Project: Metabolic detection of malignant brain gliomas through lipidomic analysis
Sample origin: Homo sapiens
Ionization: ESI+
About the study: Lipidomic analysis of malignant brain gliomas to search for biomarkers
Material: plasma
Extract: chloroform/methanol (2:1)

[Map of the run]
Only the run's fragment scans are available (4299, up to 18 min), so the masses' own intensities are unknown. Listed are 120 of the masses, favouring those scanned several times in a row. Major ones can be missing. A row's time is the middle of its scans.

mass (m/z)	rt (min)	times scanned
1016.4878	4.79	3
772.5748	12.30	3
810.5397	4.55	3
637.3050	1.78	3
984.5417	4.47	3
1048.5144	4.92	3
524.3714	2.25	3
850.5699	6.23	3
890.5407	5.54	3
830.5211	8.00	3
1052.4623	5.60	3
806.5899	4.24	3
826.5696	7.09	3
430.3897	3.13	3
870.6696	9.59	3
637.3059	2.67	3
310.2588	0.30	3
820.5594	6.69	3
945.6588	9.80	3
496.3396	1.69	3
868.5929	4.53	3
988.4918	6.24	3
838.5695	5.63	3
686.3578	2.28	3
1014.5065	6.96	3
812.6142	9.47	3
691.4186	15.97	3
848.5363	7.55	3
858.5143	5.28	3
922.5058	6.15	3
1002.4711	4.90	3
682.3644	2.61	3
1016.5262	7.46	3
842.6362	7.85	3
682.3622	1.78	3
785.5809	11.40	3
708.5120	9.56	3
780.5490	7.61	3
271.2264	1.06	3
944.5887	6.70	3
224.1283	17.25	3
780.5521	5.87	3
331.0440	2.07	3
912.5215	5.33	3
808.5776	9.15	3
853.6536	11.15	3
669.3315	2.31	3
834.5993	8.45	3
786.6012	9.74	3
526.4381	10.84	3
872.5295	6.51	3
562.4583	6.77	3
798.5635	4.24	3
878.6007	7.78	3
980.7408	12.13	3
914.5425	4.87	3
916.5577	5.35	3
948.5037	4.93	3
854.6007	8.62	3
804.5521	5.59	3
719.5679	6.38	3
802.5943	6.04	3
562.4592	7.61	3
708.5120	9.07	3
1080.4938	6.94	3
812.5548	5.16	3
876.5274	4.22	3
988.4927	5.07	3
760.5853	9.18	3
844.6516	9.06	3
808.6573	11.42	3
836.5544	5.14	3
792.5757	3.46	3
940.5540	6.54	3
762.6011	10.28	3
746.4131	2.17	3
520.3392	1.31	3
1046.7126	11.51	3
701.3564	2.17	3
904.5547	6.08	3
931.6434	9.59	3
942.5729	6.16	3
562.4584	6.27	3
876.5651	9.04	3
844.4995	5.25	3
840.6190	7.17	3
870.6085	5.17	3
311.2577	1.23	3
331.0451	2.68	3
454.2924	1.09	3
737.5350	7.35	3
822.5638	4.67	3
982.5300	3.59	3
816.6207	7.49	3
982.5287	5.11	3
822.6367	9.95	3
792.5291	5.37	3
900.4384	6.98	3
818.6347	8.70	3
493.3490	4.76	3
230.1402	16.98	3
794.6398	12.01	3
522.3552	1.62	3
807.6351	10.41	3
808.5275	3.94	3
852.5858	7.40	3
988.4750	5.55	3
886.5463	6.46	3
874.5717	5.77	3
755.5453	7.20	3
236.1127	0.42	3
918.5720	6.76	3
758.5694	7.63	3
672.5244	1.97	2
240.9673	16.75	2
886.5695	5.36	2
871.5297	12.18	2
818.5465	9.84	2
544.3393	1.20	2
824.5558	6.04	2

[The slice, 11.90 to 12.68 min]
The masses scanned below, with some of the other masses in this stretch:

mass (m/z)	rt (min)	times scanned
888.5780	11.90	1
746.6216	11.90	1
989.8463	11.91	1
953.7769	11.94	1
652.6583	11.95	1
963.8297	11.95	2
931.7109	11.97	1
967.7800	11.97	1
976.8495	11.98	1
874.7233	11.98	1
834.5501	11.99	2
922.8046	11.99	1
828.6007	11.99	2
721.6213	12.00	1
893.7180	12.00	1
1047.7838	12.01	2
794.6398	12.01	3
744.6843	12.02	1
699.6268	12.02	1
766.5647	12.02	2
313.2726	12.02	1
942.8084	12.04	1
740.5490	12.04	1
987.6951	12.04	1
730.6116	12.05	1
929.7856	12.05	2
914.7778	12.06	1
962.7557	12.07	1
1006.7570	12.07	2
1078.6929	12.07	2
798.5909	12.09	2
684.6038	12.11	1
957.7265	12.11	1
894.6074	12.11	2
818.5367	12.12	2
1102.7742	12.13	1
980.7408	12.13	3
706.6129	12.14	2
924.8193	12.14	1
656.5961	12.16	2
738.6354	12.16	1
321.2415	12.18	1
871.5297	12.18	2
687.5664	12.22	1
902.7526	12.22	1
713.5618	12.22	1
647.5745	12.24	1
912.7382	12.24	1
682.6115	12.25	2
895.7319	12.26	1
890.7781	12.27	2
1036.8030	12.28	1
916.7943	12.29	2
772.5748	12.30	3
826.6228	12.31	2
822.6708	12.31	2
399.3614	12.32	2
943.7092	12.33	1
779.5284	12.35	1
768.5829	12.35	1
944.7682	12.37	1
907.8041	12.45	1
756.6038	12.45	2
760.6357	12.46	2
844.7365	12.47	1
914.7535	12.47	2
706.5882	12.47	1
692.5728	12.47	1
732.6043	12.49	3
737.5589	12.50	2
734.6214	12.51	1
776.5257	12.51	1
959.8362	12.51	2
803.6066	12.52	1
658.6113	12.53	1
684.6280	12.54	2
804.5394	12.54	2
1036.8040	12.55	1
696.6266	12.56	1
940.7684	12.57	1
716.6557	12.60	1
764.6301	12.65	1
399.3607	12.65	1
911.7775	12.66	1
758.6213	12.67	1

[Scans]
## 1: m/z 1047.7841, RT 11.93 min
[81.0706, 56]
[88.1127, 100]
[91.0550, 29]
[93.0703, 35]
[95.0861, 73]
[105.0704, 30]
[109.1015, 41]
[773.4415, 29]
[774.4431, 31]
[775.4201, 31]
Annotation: Low-mass fragments fit 109.1015 C8H13+, 105.0704 C8H9+, 95.0861 C7H11+, 93.0703 C7H9+, 91.0550 C7H7+, 88.1127 C5H14N+, 81.0706 C6H9+.

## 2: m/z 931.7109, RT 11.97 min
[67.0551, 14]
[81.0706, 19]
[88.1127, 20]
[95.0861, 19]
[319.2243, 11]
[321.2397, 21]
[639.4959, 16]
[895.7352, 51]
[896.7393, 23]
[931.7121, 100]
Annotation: Precursor loses HCl to 895.7352. Low-mass fragments fit 95.0861 C7H11+, 88.1127 C5H14N+, 81.0706 C6H9+, 67.0551 C5H7+.

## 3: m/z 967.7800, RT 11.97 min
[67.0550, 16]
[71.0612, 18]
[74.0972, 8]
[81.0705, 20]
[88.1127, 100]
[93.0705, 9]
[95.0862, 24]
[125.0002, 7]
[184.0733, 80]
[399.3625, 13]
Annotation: Low-mass fragments fit 95.0862 C7H11+, 93.0705 C7H9+, 88.1127 C5H14N+, 81.0705 C6H9+, 74.0972 C4H12N+, 71.0612 C3H7N2+, 67.0550 C5H7+.

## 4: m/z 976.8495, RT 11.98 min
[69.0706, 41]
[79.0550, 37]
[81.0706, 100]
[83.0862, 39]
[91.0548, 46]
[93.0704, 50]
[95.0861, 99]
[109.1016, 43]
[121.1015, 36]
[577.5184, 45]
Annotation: Low-mass fragments fit 121.1015 C9H13+, 109.1016 C8H13+, 95.0861 C7H11+, 93.0704 C7H9+, 91.0548 C7H7+, 83.0862 C6H11+, 81.0706 C6H9+, 79.0550 C6H7+, 69.0706 C5H9+.

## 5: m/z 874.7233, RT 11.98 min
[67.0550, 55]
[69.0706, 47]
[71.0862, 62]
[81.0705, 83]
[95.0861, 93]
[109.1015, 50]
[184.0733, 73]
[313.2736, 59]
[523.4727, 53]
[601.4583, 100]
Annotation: Level 3: PC 42:0 | C50H100NO8P | [M+H]+.
Peaks: 67.0550 = C5H7+; 69.0706 = C5H9+; 71.0862 = C5H11+; 81.0705 = C6H9+; 95.0861 = C7H11+; 109.1015 = C8H13+; 313.2736 = C19H37O3+; 523.4727 = C33H63O4+; 601.4583 = C34H66O6P+

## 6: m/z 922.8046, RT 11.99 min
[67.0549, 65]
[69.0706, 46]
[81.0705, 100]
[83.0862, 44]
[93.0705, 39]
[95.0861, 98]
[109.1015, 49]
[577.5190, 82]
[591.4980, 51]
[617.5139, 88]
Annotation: Tentative composition C56H108NO8+.
Peaks: 67.0549 = C5H7+; 69.0706 = C5H9+; 81.0705 = C6H9+; 83.0862 = C6H11+; 93.0705 = C7H9+; 95.0861 = C7H11+; 109.1015 = C8H13+; 577.5190 = C37H69O4+; 591.4980 = C37H67O5+

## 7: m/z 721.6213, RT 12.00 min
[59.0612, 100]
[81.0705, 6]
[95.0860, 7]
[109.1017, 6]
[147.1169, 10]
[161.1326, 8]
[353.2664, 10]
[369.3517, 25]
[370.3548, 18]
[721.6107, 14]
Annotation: Tentative composition C47H81N2O3+. This ion alone may not settle the call.
Peaks: 59.0612 = C2H7N2+; 81.0705 = C6H9+; 95.0860 = C7H11+; 109.1017 = C8H13+; 147.1169 = C11H15+; 161.1326 = C12H17+; 369.3517 = C27H45+

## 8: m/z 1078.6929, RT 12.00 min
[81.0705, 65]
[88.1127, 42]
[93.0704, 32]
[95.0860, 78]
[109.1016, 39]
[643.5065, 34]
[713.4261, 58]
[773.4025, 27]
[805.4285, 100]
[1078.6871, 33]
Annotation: Low-mass fragments fit 109.1016 C8H13+, 95.0860 C7H11+, 93.0704 C7H9+, 88.1127 C5H14N+, 81.0705 C6H9+.

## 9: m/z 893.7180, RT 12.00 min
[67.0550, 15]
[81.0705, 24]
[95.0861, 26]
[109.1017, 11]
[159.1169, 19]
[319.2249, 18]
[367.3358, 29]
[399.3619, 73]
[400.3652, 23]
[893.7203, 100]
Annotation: Tentative composition C55H98NaO7+.
Peaks: 67.0550 = C5H7+; 81.0705 = C6H9+; 95.0861 = C7H11+; 109.1017 = C8H13+; 159.1169 = C12H15+; 319.2249 = C18H32NaO3+; 893.7203 = C55H98NaO7+ (precursor)

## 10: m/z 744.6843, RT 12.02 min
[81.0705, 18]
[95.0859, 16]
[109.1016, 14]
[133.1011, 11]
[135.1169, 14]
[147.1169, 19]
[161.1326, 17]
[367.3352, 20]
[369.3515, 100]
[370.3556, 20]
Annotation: Tentative composition C48H90NO4+.
Peaks: 81.0705 = C6H9+; 95.0859 = C7H11+; 109.1016 = C8H13+; 133.1011 = C10H13+; 135.1169 = C10H15+; 147.1169 = C11H15+; 161.1326 = C12H17+; 367.3352 = C27H43+; 369.3515 = C27H45+
Candidates for C48H86O4 [M+NH4]+, with the chance of each: CCCCCCCCCCCCCCCCCC(=O)OC(CO)COC1CCC2(C)C(=CCC3C2CCC2(C)C(C(C)CCCC(C)C)CCC32)C1: 0.41; something else: 0.59

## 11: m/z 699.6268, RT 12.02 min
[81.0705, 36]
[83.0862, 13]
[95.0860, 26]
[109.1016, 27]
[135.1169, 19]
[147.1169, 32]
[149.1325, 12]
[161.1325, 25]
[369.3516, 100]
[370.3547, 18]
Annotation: Tentative composition C46H83O4+.
Peaks: 81.0705 = C6H9+; 83.0862 = C6H11+; 95.0860 = C7H11+; 109.1016 = C8H13+; 135.1169 = C10H15+; 147.1169 = C11H15+; 149.1325 = C11H17+; 161.1325 = C12H17+; 369.3516 = C27H45+

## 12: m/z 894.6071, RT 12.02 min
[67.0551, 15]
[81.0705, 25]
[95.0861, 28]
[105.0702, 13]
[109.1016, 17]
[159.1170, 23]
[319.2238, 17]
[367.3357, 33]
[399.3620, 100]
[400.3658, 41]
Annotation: Low-mass fragments fit 159.1170 C12H15+, 109.1016 C8H13+, 105.0702 C8H9+, 95.0861 C7H11+, 81.0705 C6H9+, 67.0551 C5H7+.

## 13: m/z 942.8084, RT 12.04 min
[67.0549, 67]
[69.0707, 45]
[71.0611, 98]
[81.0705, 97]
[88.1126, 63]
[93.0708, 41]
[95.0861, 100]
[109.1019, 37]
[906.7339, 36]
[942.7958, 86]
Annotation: Low-mass fragments fit 109.1019 C8H13+, 95.0861 C7H11+, 93.0708 C7H9+, 88.1126 C5H14N+, 81.0705 C6H9+, 71.0611 C3H7N2+, 69.0707 C5H9+, 67.0549 C5H7+.

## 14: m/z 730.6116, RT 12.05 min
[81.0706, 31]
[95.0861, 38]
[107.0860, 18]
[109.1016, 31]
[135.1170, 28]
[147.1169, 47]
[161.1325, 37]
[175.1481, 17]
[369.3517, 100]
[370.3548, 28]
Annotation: The ion is C47H81NNaO3+. This ion alone may not settle the call.
Peaks: 81.0706 = C6H9+; 95.0861 = C7H11+; 107.0860 = C8H11+; 109.1016 = C8H13+; 135.1170 = C10H15+; 147.1169 = C11H15+; 161.1325 = C12H17+; 175.1481 = C13H19+

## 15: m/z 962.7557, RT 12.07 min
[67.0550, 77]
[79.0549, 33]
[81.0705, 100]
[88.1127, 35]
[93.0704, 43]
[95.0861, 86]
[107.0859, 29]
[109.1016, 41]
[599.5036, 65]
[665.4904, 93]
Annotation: Precursor ion composition C61H101FNO6+; no structure assigned.
Peaks: 67.0550 = C5H7+; 81.0705 = C6H9+; 88.1127 = C5H14N+; 95.0861 = C7H11+; 109.1016 = C8H13+

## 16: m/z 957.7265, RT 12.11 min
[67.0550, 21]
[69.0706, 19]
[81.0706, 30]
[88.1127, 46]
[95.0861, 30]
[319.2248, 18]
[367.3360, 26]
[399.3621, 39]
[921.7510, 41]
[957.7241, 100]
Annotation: Precursor loses HCl to 921.7510. Low-mass fragments fit 95.0861 C7H11+, 88.1127 C5H14N+, 81.0706 C6H9+, 69.0706 C5H9+, 67.0550 C5H7+.

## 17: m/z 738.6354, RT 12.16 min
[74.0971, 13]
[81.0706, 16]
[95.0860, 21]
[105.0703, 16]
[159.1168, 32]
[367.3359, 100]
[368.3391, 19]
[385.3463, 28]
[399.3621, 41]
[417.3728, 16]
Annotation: Low-mass fragments fit 159.1168 C12H15+, 105.0703 C8H9+, 95.0860 C7H11+, 81.0706 C6H9+, 74.0971 C4H12N+.

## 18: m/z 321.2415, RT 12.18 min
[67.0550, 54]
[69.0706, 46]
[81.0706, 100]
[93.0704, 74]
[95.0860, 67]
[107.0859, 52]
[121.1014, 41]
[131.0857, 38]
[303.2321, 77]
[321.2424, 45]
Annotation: The ion is C20H33O3+.
Peaks: 67.0550 = C5H7+; 69.0706 = C5H9+; 81.0706 = C6H9+; 93.0704 = C7H9+; 95.0860 = C7H11+; 107.0859 = C8H11+; 121.1014 = C9H13+; 131.0857 = C10H11+; 303.2321 = C20H31O2+; 321.2424 = C20H33O3+ (precursor)

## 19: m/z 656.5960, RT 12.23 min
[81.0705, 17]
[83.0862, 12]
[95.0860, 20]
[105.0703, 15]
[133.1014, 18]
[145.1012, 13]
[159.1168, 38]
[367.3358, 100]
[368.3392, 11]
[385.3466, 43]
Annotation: Ion C43H78NO3+, likely [M+NH4]+ of C43H74O3; structure open.
Peaks: 81.0705 = C6H9+; 83.0862 = C6H11+; 95.0860 = C7H11+; 105.0703 = C8H9+; 133.1014 = C10H13+; 145.1012 = C11H13+; 159.1168 = C12H15+; 367.3358 = C27H43+; 385.3466 = C27H45O+
Candidates for C43H74O3 [M+NH4]+, with the chance of each: CCCCCCC=CCCCCCCCC(=O)OC1CC(O)CC2=CCC3C4CCC(C(C)CCCC(C)C)C4(C)CCC3C21C: 0.16; CCCCCCC=CCCCCCCCC(=O)OC1CCC2(C)C3CCC4(C)C(C(C)CCCC(C)C)CCC4C3CC3OC32C1 (in silico): 0.10; something else: 0.74

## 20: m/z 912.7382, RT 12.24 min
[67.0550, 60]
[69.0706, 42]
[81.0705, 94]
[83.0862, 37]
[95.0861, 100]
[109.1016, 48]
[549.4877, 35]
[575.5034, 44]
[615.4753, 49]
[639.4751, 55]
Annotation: Low-mass fragments fit 109.1016 C8H13+, 95.0861 C7H11+, 83.0862 C6H11+, 81.0705 C6H9+, 69.0706 C5H9+, 67.0550 C5H7+.

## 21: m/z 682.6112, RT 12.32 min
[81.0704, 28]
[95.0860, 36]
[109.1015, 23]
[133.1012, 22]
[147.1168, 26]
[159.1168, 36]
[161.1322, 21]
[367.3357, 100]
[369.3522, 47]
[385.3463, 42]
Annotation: Ion C45H80NO3+, likely [M+NH4]+ of C45H76O3; structure open. Class: Steroids and steroid derivatives.
Peaks: 81.0704 = C6H9+; 95.0860 = C7H11+; 109.1015 = C8H13+; 133.1012 = C10H13+; 147.1168 = C11H15+; 159.1168 = C12H15+; 161.1322 = C12H17+; 367.3357 = C27H43+; 369.3522 = C27H45+; 385.3463 = C27H45O+

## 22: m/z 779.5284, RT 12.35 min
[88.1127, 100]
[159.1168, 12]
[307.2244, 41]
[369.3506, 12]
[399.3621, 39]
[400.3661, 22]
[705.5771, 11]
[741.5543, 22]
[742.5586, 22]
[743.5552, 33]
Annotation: Precursor loses HCl to 743.5552. Low-mass fragments fit 159.1168 C12H15+, 88.1127 C5H14N+.

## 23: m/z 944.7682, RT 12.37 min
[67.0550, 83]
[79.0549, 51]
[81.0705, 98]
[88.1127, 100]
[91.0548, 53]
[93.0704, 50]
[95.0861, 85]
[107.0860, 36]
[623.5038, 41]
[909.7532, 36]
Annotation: The ion is C61H102NO6+.
Peaks: 67.0550 = C5H7+; 79.0549 = C6H7+; 81.0705 = C6H9+; 91.0548 = C7H7+; 93.0704 = C7H9+; 95.0861 = C7H11+; 107.0860 = C8H11+; 623.5038 = C41H67O4+

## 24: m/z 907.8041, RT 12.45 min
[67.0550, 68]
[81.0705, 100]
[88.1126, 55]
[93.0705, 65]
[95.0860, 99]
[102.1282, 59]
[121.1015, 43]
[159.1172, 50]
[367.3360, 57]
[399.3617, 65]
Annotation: Low-mass fragments fit 159.1172 C12H15+, 121.1015 C9H13+, 102.1282 C6H16N+, 95.0860 C7H11+, 93.0705 C7H9+, 88.1126 C5H14N+, 81.0705 C6H9+, 67.0550 C5H7+.

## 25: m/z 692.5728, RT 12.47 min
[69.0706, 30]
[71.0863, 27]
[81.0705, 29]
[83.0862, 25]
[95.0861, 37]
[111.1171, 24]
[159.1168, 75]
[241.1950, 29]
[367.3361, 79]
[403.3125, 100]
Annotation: Low-mass fragments fit 159.1168 C12H15+, 111.1171 C8H15+, 95.0861 C7H11+, 83.0862 C6H11+, 81.0705 C6H9+, 71.0863 C5H11+, 69.0706 C5H9+. Ranked ion formulas (unconfirmed): C42H79NO4P+ 0.19.

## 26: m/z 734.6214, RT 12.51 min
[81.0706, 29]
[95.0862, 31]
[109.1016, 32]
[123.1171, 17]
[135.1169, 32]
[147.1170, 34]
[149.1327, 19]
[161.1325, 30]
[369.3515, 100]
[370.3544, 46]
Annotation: Low-mass fragments fit 161.1325 C12H17+, 149.1327 C11H17+, 147.1170 C11H15+, 135.1169 C10H15+, 123.1171 C9H15+, 109.1016 C8H13+, 95.0862 C7H11+, 81.0706 C6H9+.

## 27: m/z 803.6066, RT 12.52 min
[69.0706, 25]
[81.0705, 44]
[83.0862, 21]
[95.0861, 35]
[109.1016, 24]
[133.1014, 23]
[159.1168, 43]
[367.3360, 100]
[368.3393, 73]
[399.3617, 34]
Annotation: Low-mass fragments fit 159.1168 C12H15+, 133.1014 C10H13+, 109.1016 C8H13+, 95.0861 C7H11+, 83.0862 C6H11+, 81.0705 C6H9+, 69.0706 C5H9+.

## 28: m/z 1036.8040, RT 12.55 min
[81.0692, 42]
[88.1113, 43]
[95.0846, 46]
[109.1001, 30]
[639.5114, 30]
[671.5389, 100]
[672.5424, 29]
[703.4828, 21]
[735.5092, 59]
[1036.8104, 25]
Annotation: Low-mass fragments fit 88.1113 C5H14N+.

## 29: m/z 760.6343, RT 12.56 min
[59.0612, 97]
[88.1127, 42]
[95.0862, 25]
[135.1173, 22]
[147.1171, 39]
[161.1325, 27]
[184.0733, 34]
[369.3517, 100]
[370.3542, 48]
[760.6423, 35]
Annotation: Low-mass fragments fit 161.1325 C12H17+, 147.1171 C11H15+, 135.1173 C10H15+, 95.0862 C7H11+, 88.1127 C5H14N+, 59.0612 C2H7N2+.

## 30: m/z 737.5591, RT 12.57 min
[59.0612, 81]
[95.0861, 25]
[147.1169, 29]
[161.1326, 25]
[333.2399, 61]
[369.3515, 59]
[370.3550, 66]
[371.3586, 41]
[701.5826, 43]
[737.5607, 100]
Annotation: Precursor loses HCl to 701.5826. Low-mass fragments fit 161.1326 C12H17+, 147.1169 C11H15+, 95.0861 C7H11+, 59.0612 C2H7N2+.

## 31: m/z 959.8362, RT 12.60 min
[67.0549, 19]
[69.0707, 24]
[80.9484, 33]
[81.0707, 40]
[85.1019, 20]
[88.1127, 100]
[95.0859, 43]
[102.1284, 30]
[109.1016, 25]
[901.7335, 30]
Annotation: Tentative composition C59H111N2O7+. This ion alone may not settle the call.
Peaks: 67.0549 = C5H7+; 69.0707 = C5H9+; 81.0707 = C6H9+; 85.1019 = C6H13+; 88.1127 = C5H14N+; 95.0859 = C7H11+; 102.1284 = C6H16N+; 109.1016 = C8H13+

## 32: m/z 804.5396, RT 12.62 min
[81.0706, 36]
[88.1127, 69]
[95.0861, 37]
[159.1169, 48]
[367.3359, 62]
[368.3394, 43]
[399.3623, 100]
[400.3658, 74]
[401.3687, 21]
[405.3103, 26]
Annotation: Tentative composition C48H76NaO8+. What was isolated is the M+1 isotope of that ion.

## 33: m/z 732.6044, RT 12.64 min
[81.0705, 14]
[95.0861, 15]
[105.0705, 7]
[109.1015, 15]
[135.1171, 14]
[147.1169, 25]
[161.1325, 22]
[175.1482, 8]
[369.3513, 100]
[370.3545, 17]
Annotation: Low-mass fragments fit 161.1325 C12H17+, 147.1169 C11H15+, 135.1171 C10H15+, 109.1015 C8H13+, 105.0705 C8H9+, 95.0861 C7H11+, 81.0705 C6H9+.

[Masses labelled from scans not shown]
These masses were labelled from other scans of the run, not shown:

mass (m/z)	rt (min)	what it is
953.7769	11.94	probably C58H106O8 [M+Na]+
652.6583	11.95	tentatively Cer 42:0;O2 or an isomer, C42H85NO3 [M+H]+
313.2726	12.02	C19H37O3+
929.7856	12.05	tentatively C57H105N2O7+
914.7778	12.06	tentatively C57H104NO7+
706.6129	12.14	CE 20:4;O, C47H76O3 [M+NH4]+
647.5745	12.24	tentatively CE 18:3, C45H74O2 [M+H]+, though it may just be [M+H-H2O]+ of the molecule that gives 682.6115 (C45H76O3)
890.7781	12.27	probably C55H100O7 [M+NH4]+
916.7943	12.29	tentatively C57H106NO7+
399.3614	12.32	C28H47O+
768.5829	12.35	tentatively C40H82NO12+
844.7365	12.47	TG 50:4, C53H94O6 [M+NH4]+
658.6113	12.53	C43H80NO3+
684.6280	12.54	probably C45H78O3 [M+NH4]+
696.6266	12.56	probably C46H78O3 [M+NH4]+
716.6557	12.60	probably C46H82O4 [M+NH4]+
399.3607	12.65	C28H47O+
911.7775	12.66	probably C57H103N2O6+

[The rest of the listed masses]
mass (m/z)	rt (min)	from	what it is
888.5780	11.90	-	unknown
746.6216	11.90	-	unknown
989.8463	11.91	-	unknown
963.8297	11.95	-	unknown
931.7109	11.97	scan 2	unknown
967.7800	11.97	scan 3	unknown
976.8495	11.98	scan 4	unknown
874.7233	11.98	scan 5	PC 42:0, C50H100NO8P [M+H]+
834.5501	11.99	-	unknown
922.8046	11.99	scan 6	tentatively C56H108NO8+
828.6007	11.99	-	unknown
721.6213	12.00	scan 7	tentatively C47H81N2O3+
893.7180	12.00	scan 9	tentatively C55H98NaO7+
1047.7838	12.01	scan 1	unknown
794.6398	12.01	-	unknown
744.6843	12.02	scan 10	tentatively C48H90NO4+
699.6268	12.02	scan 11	tentatively C46H83O4+
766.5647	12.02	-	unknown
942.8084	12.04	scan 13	unknown
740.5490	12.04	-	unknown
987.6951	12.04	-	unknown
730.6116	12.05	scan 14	probably C47H81NNaO3+
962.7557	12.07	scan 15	C61H101FNO6+
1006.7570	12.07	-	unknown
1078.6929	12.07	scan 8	unknown
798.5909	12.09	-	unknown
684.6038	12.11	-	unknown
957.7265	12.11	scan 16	unknown
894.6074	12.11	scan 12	unknown
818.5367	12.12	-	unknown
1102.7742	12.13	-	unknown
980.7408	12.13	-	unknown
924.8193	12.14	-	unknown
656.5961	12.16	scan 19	probably C43H74O3 [M+NH4]+
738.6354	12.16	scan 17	unknown
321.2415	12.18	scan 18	C20H33O3+
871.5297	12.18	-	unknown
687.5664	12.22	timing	probably [M+Na]+ of the molecule that gives 682.6115 (C45H76O3)
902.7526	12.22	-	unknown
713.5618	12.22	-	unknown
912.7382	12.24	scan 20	unknown
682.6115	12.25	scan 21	probably C45H76O3 [M+NH4]+
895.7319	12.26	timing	probably [M+Na]+ of the molecule that gives 890.7781 (C55H100O7)
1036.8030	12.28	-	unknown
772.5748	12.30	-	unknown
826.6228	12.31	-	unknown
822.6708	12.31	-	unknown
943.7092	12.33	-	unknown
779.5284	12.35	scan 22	unknown
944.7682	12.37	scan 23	C61H102NO6+
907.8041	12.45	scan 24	unknown
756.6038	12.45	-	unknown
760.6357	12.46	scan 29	unknown
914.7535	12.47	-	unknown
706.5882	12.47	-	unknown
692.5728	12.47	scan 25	unknown
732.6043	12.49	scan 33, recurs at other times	unknown (perhaps background, or a peak's tail)
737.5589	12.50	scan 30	unknown
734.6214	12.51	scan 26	unknown
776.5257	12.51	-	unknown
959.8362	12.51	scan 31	tentatively C59H111N2O7+
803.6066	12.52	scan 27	unknown
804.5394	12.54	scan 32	perhaps an isotope peak of C48H76NaO8+
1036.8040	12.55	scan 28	unknown
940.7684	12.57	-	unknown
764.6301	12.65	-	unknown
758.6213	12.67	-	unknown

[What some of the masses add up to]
- At 12.25 min, 2 masses probably come from one molecule, C45H76O3: 682.6115 [M+NH4]+ and 687.5664 [M+Na]+.
- At 12.27 min, 2 masses probably come from one molecule, C55H100O7: 890.7781 [M+NH4]+ and 895.7319 [M+Na]+.